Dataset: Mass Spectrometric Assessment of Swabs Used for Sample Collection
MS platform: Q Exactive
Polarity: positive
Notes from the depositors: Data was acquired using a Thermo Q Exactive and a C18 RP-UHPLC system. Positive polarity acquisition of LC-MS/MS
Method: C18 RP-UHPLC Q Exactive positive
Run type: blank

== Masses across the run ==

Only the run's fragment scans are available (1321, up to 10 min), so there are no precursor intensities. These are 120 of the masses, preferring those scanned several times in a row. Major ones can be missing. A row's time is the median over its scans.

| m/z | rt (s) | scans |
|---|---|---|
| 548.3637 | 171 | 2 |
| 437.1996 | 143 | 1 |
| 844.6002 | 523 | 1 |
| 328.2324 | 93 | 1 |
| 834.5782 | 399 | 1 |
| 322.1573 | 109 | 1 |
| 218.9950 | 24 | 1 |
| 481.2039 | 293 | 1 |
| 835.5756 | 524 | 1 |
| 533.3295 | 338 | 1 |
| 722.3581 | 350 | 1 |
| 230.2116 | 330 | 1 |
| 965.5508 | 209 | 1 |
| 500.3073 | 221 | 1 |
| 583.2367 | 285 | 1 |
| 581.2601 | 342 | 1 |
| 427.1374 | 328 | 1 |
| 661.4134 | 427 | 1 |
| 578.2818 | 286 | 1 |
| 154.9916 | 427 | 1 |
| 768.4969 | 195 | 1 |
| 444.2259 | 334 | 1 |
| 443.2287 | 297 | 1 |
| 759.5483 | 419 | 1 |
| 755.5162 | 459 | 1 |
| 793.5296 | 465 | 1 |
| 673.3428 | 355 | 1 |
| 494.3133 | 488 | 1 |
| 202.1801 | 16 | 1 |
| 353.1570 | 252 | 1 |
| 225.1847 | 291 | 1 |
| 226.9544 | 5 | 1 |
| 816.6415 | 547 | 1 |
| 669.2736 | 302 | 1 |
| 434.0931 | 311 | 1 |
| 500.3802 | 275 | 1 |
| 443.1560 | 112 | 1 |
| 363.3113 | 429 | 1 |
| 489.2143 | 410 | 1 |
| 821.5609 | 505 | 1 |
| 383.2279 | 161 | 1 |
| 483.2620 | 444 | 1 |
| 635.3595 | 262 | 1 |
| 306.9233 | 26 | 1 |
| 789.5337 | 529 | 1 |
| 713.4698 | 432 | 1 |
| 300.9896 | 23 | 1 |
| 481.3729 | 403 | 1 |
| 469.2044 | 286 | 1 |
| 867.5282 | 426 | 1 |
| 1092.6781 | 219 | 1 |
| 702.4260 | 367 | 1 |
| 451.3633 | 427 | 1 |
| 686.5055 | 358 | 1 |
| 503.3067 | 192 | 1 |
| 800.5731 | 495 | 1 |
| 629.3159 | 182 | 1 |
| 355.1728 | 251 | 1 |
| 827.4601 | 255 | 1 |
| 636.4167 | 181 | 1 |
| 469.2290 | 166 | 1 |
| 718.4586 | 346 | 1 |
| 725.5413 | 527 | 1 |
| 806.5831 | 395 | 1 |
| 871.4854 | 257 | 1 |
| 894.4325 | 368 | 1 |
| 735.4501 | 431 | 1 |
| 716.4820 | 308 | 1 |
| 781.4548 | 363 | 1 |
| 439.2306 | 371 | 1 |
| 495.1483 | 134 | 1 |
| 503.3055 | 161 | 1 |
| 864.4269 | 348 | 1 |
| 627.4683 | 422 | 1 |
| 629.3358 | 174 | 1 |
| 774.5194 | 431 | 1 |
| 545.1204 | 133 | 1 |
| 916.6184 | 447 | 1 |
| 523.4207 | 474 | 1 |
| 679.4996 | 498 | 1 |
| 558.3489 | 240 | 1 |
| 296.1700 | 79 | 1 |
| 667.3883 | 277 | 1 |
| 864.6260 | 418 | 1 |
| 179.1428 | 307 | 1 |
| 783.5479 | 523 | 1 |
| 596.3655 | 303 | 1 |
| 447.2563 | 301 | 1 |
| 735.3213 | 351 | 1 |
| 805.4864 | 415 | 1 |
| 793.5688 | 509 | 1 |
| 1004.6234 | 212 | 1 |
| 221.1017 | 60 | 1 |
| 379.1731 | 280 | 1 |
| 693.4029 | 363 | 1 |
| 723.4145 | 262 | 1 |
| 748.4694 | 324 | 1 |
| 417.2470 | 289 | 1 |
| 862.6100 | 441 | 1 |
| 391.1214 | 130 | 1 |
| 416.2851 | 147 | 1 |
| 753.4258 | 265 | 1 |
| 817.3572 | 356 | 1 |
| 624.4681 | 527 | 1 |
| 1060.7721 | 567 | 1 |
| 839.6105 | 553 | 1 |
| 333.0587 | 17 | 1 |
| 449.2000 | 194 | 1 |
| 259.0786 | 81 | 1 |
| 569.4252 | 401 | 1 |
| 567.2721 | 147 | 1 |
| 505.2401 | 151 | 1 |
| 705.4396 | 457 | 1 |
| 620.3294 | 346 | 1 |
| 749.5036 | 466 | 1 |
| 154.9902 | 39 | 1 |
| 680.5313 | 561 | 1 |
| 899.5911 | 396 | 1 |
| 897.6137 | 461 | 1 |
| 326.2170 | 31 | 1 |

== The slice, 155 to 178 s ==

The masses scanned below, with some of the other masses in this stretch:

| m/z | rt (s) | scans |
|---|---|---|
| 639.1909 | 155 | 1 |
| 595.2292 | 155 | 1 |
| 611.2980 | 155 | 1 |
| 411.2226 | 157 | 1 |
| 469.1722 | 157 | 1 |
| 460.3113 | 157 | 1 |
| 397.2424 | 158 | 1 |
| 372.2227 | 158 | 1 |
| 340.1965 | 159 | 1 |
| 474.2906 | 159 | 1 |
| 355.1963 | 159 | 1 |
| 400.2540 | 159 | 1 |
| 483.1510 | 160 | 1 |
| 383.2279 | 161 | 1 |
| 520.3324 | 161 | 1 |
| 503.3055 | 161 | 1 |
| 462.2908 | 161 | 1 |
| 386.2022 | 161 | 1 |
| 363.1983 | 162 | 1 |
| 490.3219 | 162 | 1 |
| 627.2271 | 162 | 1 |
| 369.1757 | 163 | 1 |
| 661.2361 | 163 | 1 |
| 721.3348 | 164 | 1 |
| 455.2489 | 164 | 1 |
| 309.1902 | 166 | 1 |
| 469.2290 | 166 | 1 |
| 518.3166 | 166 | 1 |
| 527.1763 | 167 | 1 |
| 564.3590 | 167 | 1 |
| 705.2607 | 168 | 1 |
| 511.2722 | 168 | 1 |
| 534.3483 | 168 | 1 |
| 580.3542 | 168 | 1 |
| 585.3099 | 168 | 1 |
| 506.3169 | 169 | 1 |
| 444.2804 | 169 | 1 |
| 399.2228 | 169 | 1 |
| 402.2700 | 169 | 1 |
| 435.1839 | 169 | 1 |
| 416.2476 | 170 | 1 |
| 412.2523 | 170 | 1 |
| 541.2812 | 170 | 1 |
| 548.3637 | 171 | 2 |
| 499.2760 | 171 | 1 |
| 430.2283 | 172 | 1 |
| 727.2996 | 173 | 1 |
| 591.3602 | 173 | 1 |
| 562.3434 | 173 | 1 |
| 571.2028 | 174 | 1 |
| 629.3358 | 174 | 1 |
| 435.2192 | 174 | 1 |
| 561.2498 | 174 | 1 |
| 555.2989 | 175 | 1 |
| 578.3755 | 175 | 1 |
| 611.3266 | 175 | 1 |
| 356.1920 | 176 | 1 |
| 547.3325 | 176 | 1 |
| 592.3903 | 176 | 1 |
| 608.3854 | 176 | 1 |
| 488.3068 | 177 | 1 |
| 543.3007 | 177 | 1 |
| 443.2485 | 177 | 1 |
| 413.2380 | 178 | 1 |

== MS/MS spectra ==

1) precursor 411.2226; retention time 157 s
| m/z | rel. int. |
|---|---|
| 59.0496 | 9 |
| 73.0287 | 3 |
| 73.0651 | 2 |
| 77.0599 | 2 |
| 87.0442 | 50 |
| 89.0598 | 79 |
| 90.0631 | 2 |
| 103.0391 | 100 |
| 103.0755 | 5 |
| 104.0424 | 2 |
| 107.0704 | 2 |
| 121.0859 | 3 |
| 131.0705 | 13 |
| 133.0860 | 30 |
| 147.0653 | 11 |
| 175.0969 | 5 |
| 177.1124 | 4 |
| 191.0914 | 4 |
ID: C18H35O10+; most likely C18H34O10 as [M+H]+. No structure assigned.
Candidates for C18H34O10 [M+H]+, with the chance of each: O=C1COCCOCCOCCOCCOCCOCCOCCOCCO1 (in silico) (15%) | not listed (85%)

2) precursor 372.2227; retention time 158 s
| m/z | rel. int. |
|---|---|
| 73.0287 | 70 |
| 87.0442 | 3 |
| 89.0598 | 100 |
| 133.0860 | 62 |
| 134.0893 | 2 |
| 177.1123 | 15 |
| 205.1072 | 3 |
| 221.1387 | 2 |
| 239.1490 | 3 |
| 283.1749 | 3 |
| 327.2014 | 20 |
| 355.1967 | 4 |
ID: C15H34NO9+; most likely C15H30O9 as [M+NH4]+. No structure assigned. Likely class: Carboxylic acids and derivatives.
Candidates for C15H30O9 [M+NH4]+, with the chance of each: O=COCCOCCOCCOCCOCCOCCOCCO (in silico) (22%) | O=C(O)CCOCCOCCOCCOCCOCCOCCO (5%) | not listed (73%)

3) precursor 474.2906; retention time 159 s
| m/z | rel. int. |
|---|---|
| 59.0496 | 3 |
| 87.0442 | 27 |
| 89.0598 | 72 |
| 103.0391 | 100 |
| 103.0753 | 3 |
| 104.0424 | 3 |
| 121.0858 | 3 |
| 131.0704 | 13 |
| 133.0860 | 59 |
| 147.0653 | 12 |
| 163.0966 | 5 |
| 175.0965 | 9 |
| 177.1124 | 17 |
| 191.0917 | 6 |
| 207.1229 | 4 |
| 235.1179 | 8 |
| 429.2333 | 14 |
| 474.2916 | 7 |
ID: C20H44NO11+; most likely C20H40O11 as [M+NH4]+. No structure assigned.
Candidates for C20H40O11 [M+NH4]+, with the chance of each: CCOC(=O)COCCOCCOCCOCCOCCOCCOCCOCCO (in silico) (19%) | not listed (81%)

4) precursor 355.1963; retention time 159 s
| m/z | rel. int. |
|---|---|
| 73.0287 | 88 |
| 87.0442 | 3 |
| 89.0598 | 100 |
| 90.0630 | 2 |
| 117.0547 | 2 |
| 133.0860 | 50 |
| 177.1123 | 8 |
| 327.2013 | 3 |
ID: Appears at about the same time as scan 2, and together they fit one molecule, C15H30O9, as [M+NH4]+ there and [M+H]+ here. The ion is then C15H31O9+.
Candidates for C15H30O9 [M+H]+, with the chance of each: O=COCCOCCOCCOCCOCCOCCOCCO (in silico) (22%) | not listed (78%)

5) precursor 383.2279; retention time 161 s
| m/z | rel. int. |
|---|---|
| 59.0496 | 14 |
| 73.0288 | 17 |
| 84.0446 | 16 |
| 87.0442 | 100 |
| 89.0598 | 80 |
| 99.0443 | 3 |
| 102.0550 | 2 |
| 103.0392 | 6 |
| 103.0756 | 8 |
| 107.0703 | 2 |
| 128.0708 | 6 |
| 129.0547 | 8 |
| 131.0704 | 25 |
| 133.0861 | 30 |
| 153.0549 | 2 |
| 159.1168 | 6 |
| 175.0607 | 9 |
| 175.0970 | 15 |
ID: C17H35O9+; most likely C17H34O9 as [M+H]+. No structure assigned.
Candidates for C17H34O9 [M+H]+, with the chance of each: COCCOCCOCCOCCOCCOCCOCCC(=O)OC (13%) | 2-methoxy-1,4,7,10,13,16,19,22-octaoxacyclotetracosane, COC1COCCOCCOCCOCCOCCOCCOCCO1 (6%) | not listed (81%)

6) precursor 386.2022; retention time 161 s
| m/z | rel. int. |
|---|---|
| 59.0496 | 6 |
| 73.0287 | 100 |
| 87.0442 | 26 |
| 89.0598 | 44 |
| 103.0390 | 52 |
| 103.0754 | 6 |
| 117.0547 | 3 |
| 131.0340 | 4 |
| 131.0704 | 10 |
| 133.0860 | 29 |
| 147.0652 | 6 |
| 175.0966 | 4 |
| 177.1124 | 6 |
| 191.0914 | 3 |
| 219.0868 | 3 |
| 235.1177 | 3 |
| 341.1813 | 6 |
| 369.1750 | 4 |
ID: C15H32NO10+; most likely C15H28O10 as [M+NH4]+. No structure assigned.

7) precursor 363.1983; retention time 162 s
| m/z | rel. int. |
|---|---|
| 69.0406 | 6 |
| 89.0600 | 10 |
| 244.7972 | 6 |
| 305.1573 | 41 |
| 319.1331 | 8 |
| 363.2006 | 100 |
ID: Tentatively COCCOCCOCCOCCOCCOCCOCCO (C15H32O8, [M+Na]+). Likely class: Organooxygen compounds. Another ion of the same compound would help confirm this.

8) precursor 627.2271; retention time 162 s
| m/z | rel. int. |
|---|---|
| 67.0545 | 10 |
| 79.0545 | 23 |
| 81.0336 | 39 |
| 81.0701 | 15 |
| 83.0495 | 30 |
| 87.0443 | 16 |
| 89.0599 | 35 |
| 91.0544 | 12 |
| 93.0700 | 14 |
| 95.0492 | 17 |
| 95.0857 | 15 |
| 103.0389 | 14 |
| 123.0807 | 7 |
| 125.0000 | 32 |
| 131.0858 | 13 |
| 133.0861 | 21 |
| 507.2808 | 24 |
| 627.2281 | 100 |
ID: Fragments with one fitting formula: 95.0492 C6H7O+, 89.0599 C4H9O2+, 83.0495 C5H7O+, 81.0336 C5H5O+, 79.0545 C6H7+. Ranked ion formulas (unconfirmed): C27H40NaO15+, score 0.34.

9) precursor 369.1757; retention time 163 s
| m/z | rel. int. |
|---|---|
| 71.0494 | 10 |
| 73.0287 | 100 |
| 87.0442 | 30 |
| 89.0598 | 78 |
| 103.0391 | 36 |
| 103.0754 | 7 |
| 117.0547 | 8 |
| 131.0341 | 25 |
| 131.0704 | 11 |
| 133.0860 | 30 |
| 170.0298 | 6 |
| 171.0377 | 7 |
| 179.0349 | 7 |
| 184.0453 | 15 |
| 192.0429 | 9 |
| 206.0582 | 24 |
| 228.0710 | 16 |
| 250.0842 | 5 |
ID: Comes out with scan 6, and the two masses fit one molecule, C15H28O10, as [M+NH4]+ there and [M+H]+ here. The ion is then C15H29O10+.

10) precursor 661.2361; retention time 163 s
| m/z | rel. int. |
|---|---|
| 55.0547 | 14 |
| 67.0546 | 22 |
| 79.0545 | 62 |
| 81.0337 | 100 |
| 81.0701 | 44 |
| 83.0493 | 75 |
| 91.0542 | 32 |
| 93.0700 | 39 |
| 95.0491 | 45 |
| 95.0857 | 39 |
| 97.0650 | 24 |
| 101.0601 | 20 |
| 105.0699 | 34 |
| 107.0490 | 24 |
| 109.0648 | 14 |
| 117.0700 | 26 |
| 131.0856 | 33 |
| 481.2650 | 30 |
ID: Fragments with one fitting formula: 93.0700 C7H9+, 83.0493 C5H7O+, 81.0701 C6H9+, 81.0337 C5H5O+, 79.0545 C6H7+. Ranked ion formulas (unconfirmed): C29H41O17+, score 0.41.

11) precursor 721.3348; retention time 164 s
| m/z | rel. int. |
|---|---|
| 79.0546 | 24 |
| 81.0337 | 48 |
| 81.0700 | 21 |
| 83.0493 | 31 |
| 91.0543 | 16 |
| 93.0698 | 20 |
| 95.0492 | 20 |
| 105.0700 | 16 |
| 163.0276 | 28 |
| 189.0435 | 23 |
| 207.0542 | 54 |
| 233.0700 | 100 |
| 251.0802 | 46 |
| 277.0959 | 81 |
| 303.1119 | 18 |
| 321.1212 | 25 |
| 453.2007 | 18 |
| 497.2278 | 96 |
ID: Fragments with one fitting formula: 93.0698 C7H9+, 83.0493 C5H7O+, 81.0700 C6H9+, 81.0337 C5H5O+, 79.0546 C6H7+.

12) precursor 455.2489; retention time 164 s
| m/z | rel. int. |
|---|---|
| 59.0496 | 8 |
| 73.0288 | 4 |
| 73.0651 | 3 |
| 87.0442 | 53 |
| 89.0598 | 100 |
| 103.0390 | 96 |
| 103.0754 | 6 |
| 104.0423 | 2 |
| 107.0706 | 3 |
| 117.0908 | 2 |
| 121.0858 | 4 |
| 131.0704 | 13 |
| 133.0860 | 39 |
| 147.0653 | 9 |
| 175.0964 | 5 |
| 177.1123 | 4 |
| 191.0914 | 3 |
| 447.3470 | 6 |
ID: The ion is C20H39O11+.
Candidates for C20H38O11 [M+H]+, with the chance of each: O=C1COCCOCCOCCOCCOCCOCCOCCOCCOCCO1 (in silico) (13%) | COC(=O)CCOCCOCCOCCOCCOCCOCCOCCC(=O)OC (9%) | not listed (78%)

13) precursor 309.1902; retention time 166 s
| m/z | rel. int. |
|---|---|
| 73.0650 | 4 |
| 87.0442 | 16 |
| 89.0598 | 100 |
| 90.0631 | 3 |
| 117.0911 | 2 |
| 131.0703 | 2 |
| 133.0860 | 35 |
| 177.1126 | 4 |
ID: C14H29O7+; most likely C14H28O7 as [M+H]+. No structure assigned.
Candidates, with the chance of each: 21-Crown-7, C1COCCOCCOCCOCCOCCOCCO1 as [M+H]+ (41%) | heptaethylene glycol, OCCOCCOCCOCCOCCOCCOCCO as [M+H-H2O]+ (40%) | not listed (19%)

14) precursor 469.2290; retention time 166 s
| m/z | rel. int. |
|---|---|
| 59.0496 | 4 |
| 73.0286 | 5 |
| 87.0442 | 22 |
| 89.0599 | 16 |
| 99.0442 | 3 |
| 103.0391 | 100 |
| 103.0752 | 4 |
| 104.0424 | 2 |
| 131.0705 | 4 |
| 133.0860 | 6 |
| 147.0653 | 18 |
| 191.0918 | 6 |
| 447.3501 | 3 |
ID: The ion is C20H37O12+.

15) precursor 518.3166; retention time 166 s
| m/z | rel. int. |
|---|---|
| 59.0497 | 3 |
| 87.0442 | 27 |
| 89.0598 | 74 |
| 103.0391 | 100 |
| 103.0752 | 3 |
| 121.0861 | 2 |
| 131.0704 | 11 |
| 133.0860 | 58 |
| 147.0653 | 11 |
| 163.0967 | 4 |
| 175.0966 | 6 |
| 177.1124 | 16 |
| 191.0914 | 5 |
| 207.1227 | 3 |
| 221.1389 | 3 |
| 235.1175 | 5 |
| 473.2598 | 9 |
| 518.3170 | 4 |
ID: C22H48NO12+; most likely C22H44O12 as [M+NH4]+. No structure assigned. Likely class: Carboxylic acids and derivatives.
Candidates for C22H44O12 [M+NH4]+, with the chance of each: CCOC(=O)COCCOCCOCCOCCOCCOCCOCCOCCOCCO (in silico) (20%) | COC(=O)CCOCCOCCOCCOCCOCCOCCOCCOCCOCCO (3%) | not listed (77%)

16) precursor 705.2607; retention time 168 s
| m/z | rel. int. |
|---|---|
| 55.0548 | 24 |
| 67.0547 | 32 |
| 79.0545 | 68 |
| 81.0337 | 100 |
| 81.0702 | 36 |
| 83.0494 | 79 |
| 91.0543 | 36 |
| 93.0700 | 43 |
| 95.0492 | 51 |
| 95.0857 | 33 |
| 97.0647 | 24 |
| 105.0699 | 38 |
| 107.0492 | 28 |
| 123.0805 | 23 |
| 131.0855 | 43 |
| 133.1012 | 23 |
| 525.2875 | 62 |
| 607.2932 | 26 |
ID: Fragments with one fitting formula: 95.0492 C6H7O+, 93.0700 C7H9+, 83.0494 C5H7O+, 81.0337 C5H5O+, 79.0545 C6H7+.

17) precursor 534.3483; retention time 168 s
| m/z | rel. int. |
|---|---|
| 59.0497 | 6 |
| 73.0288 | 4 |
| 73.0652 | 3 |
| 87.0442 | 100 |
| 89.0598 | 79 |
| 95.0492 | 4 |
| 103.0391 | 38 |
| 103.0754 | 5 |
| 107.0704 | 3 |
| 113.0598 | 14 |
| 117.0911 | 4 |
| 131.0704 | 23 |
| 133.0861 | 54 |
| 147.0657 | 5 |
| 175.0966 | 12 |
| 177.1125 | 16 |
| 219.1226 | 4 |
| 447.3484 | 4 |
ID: C23H52NO12+; most likely C23H48O12 as [M+NH4]+. No structure assigned. Likely class: Organooxygen compounds.
Candidates for C23H48O12 [M+NH4]+, with the chance of each: COCCOCCOCCOCCOCCOCCOCCOCCOCCOCCOCCO (43%) | CC(O)COCCOCCOCCOCCOCCOCCOCCOCCOCCOCCO (4%) | not listed (53%)

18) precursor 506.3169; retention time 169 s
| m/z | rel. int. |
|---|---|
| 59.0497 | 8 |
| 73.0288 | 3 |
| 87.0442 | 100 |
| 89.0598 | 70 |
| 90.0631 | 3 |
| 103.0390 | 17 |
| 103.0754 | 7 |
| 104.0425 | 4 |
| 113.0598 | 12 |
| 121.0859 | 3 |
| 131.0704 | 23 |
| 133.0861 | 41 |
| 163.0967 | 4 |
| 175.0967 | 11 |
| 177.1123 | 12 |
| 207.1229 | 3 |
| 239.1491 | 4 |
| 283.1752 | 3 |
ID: C21H48NO12+; most likely C21H44O12 as [M+NH4]+. No structure assigned. Likely class: Organooxygen compounds.

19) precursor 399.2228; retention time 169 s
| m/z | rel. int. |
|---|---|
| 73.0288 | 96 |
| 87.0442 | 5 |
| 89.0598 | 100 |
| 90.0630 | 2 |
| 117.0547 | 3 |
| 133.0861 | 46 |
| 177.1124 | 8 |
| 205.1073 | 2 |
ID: C17H35O10+; most likely C17H34O10 as [M+H]+. No structure assigned.
Candidates for C17H34O10 [M+H]+, with the chance of each: O=COCCOCCOCCOCCOCCOCCOCCOCCO (in silico) (17%) | O=C(O)CCOCCOCCOCCOCCOCCOCCOCCO (15%) | not listed (68%)

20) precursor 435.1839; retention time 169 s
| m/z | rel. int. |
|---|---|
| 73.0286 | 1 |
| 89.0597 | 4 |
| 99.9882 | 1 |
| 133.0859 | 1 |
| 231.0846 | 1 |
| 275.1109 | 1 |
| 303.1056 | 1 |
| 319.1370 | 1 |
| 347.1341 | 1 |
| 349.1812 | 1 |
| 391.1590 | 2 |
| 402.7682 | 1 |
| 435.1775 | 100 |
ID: Fragments with one fitting formula: 89.0597 C4H9O2+, 73.0286 C3H5O2+.

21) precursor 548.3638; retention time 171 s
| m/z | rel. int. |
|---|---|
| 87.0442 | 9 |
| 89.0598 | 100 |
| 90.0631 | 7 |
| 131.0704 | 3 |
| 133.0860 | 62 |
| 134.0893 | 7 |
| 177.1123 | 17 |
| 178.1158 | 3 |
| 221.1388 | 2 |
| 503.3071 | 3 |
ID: C24H54NO12+; most likely C24H50O12 as [M+NH4]+. No structure assigned. Likely class: Organooxygen compounds.
Candidates for C24H50O12 [M+NH4]+, with the chance of each: CCOCCOCCOCCOCCOCCOCCOCCOCCOCCOCCOCCO (in silico) (13%) | not listed (87%)

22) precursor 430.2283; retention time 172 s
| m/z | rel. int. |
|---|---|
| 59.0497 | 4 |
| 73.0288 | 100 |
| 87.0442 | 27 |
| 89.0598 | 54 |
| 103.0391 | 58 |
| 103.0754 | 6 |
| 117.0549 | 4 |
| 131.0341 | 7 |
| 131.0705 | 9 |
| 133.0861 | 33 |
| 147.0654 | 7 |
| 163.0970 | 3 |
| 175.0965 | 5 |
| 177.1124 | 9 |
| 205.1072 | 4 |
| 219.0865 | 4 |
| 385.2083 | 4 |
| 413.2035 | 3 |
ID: C17H36NO11+; most likely C17H32O11 as [M+NH4]+. No structure assigned. Likely class: Carboxylic acids and derivatives.
Candidates for C17H32O11 [M+NH4]+, with the chance of each: O=COCCOCCOCCOCCOCCOCCOCCOCC(=O)O (in silico) (9%) | COC(=O)COCCOCCOCCOCCOCCOCCOCC(=O)O (4%) | not listed (87%)

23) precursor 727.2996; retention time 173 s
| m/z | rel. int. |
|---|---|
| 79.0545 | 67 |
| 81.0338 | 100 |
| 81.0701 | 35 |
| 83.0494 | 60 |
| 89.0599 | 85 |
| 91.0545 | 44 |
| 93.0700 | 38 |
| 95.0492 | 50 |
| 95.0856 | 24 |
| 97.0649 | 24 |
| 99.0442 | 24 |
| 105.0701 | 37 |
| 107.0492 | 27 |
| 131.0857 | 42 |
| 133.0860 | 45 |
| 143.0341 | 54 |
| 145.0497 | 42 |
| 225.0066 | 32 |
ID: Level 4: C26H51N2O21+.

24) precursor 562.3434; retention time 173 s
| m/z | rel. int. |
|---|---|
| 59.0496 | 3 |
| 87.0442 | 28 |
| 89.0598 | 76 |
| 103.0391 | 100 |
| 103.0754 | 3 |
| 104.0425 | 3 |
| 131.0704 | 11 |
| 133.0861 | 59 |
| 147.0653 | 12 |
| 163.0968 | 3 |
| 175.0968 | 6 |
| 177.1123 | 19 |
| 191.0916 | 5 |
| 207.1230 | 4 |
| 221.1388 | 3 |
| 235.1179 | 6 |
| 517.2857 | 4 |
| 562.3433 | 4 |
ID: C24H52NO13+; most likely C24H48O13 as [M+NH4]+. No structure assigned. Likely class: Carboxylic acids and derivatives.
Candidates for C24H48O13 [M+NH4]+, with the chance of each: CCOC(=O)COCCOCCOCCOCCOCCOCCOCCOCCOCCOCCO (in silico) (19%) | COC(=O)CCOCCOCCOCCOCCOCCOCCOCCOCCOCCOCCO (3%) | not listed (78%)

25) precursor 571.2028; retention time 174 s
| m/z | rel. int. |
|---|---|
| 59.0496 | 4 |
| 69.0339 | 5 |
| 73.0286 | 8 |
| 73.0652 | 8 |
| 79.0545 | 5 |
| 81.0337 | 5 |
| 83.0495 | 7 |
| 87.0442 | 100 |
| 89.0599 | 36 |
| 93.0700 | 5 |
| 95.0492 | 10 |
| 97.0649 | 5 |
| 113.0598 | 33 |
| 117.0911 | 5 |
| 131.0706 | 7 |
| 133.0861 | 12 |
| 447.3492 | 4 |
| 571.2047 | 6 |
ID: Best formula C26H34O14 as [M+H]+; not identified further.

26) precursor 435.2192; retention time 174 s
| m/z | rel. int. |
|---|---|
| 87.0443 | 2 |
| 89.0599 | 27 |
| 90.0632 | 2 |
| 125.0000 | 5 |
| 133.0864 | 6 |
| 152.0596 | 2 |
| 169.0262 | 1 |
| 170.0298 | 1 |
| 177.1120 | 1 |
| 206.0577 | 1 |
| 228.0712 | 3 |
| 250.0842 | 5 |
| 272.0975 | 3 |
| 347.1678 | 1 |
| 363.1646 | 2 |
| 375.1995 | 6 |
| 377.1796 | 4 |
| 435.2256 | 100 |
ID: Mass differences fit C2H4O2 to 375.1995. Fragments with one fitting formula: 89.0599 C4H9O2+, 87.0443 C4H7O2+.

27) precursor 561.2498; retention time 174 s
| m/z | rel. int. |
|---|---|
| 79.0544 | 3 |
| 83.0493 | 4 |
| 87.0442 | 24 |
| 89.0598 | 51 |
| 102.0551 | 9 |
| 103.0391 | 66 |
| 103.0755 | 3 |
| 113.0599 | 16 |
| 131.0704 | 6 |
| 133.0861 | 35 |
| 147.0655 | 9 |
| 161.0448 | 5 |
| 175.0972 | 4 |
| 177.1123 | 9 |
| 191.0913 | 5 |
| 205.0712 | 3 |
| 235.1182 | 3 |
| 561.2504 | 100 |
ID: Fragments with one fitting formula: 113.0599 C6H9O2+, 103.0391 C4H7O3+, 102.0551 C4H8NO2+, 89.0598 C4H9O2+, 87.0442 C4H7O2+. Ranked ion formulas (unconfirmed): C21H41N2O15+, score 0.62.

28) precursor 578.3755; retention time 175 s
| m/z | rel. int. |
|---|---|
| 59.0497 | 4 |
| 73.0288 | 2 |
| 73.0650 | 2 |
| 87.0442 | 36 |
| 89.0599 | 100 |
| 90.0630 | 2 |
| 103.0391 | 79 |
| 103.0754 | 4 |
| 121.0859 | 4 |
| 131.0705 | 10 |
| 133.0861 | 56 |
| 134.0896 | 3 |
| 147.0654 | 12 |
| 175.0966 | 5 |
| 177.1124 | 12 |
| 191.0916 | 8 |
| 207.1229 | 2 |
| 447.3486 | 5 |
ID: C25H56NO13+; most likely C25H52O13 as [M+NH4]+. No structure assigned. Likely class: Organooxygen compounds.
Candidates for C25H52O13 [M+NH4]+, with the chance of each: COCCOCCOCCOCCOCCOCCOCCOCCOCCOCCOCCOCCO (49%) | CC(O)COCCOCCOCCOCCOCCOCCOCCOCCOCCOCCOCCO (3%) | not listed (48%)

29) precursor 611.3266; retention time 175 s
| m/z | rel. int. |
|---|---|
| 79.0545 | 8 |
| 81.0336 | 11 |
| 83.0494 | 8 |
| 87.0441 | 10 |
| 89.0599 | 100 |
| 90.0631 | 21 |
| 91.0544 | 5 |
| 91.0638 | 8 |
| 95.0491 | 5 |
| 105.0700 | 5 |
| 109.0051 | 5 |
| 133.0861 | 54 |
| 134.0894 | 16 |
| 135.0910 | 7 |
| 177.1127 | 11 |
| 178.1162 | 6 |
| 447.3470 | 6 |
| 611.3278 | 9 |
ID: C26H52NaO14+; most likely C26H52O14 as [M+Na]+. No structure assigned. Another ion of the same compound would help confirm this.

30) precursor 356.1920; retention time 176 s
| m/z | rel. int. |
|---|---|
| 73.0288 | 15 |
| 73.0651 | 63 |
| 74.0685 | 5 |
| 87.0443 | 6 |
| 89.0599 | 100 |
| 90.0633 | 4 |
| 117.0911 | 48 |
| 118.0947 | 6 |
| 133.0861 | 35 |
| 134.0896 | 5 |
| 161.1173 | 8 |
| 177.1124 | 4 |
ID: Tentative composition C14H30NO9+.
Candidates for C14H26O9 [M+NH4]+, with the chance of each: O=C(O)CCOCCOCCOCCOCCOCCC(=O)O (37%) | O=COCCOCCOCCOCCOCCOCCOC=O (in silico) (5%) | not listed (58%)

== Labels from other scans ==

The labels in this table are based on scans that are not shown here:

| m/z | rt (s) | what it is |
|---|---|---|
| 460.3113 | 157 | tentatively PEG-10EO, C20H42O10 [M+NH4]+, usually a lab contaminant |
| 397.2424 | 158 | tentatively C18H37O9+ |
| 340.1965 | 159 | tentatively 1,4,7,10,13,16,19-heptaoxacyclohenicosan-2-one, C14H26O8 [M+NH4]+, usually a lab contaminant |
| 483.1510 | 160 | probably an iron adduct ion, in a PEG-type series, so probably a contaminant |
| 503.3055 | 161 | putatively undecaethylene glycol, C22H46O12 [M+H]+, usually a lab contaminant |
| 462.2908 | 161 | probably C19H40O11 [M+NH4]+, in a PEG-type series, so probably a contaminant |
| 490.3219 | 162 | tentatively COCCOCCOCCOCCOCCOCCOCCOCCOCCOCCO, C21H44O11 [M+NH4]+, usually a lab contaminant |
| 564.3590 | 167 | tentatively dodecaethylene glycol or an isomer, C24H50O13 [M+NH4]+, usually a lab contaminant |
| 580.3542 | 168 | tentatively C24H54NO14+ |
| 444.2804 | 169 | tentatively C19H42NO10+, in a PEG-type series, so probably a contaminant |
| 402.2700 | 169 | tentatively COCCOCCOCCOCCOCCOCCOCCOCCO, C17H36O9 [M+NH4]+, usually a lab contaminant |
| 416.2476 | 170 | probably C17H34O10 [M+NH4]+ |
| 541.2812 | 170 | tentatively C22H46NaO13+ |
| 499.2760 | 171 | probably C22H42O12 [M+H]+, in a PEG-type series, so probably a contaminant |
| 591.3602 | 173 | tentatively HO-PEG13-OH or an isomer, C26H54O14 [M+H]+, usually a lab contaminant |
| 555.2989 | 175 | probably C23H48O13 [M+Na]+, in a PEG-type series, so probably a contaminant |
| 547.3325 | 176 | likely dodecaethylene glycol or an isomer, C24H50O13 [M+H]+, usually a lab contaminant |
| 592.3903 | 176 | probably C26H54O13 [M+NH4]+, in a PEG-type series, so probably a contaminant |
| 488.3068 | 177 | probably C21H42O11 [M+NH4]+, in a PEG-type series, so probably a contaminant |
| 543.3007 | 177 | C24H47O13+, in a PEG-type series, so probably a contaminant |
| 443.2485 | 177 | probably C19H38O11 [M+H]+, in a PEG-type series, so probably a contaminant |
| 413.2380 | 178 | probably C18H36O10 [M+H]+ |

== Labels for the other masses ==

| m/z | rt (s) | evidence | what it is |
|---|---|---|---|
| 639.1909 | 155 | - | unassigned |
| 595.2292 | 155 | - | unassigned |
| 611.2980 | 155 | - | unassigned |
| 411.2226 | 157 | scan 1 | probably C18H34O10 [M+H]+, in a PEG-type series, so probably a contaminant |
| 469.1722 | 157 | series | likely a PEG-type polymer or detergent, in a series 44.026 Da apart in neutral mass |
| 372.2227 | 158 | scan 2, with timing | probably [M+NH4]+ of the molecule that gives 355.1963 (C15H30O9), in a PEG-type series, so probably a contaminant |
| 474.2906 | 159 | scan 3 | probably C20H40O11 [M+NH4]+, in a PEG-type series, so probably a contaminant |
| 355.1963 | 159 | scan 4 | probably C15H30O9 [M+H]+, in a PEG-type series, so probably a contaminant |
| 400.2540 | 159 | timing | probably [M+NH4]+ of the molecule that gives 383.2279 (C17H34O9) |
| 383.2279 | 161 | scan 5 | probably C17H34O9 [M+H]+ |
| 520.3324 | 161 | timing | probably [M+NH4]+ of the molecule that gives 503.3055 (putatively undecaethylene glycol), usually a lab contaminant |
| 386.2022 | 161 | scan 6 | probably C15H28O10 [M+NH4]+ |
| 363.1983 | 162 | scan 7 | tentatively COCCOCCOCCOCCOCCOCCOCCO, C15H32O8 [M+Na]+, usually a lab contaminant |
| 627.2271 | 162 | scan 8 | unassigned |
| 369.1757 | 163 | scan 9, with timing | probably [M+H]+ of the molecule that gives 386.2022 (C15H28O10) |
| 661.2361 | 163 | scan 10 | unassigned |
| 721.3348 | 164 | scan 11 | unassigned |
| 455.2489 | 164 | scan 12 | C20H39O11+, in a PEG-type series, so probably a contaminant |
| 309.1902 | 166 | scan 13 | probably C14H28O7 [M+H]+ |
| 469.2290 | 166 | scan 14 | C20H37O12+ |
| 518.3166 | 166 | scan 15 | probably C22H44O12 [M+NH4]+, in a PEG-type series, so probably a contaminant |
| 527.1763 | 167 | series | likely a PEG-type polymer or detergent, in a series 44.026 Da apart in neutral mass |
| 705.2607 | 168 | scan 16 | unassigned |
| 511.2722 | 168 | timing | probably [M+Na]+ of the molecule that gives 506.3169 (C21H44O12), in a PEG-type series, so probably a contaminant |
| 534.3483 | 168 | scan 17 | probably C23H48O12 [M+NH4]+, in a PEG-type series, so probably a contaminant |
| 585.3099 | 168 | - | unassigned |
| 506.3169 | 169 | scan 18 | probably C21H44O12 [M+NH4]+, in a PEG-type series, so probably a contaminant |
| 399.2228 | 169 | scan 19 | probably C17H34O10 [M+H]+, in a PEG-type series, so probably a contaminant |
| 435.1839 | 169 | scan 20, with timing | probably [M+Na]+ of the molecule that gives 430.2283 (C17H32O11) |
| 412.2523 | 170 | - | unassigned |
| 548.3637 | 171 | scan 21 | probably C24H50O12 [M+NH4]+, in a PEG-type series, so probably a contaminant |
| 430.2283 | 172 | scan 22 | probably C17H32O11 [M+NH4]+ |
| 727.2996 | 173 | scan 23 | C26H51N2O21+ |
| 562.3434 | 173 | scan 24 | probably C24H48O13 [M+NH4]+, in a PEG-type series, so probably a contaminant |
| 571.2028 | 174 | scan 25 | probably C26H34O14 [M+H]+, in a PEG-type series, so probably a contaminant |
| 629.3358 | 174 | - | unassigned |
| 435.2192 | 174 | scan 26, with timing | probably [M+Na]+ of the molecule that gives 413.2380 (C18H36O10) |
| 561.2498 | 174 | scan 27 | unassigned |
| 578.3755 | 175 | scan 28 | probably C25H52O13 [M+NH4]+, in a PEG-type series, so probably a contaminant |
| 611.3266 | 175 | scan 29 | probably C26H52O14 [M+Na]+ |
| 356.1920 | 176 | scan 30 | tentatively C14H30NO9+ |
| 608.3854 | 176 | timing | probably [M+NH4]+ of the molecule that gives 591.3602 (tentatively HO-PEG13-OH or an isomer), usually a lab contaminant |

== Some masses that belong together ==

- At 159 s, 2 masses probably come from one molecule, C15H30O9, in a PEG-type series, so probably a contaminant: 355.1963 [M+H]+ and 372.2227 [M+NH4]+.
- At 161 s, 2 masses probably come from one molecule, C17H34O9: 383.2279 [M+H]+ and 400.2540 [M+NH4]+.
- At 161 s, 2 masses probably come from one molecule, putatively undecaethylene glycol (C22H46O12), usually a lab contaminant: 503.3055 [M+H]+ and 520.3324 [M+NH4]+.
- At 161 s, 2 masses probably come from one molecule, C15H28O10: 386.2022 [M+NH4]+ and 369.1757 [M+H]+.
- At 169 s, 2 masses probably come from one molecule, C21H44O12, in a PEG-type series, so probably a contaminant: 506.3169 [M+NH4]+ and 511.2722 [M+Na]+.
- At 172 s, 2 masses probably come from one molecule, C17H32O11: 430.2283 [M+NH4]+ and 435.1839 [M+Na]+.
- At 173 s, 2 masses probably come from one molecule, tentatively HO-PEG13-OH or an isomer (C26H54O14), usually a lab contaminant: 591.3602 [M+H]+ and 608.3854 [M+NH4]+.
- At 178 s, 2 masses probably come from one molecule, C18H36O10: 413.2380 [M+H]+ and 435.2192 [M+Na]+.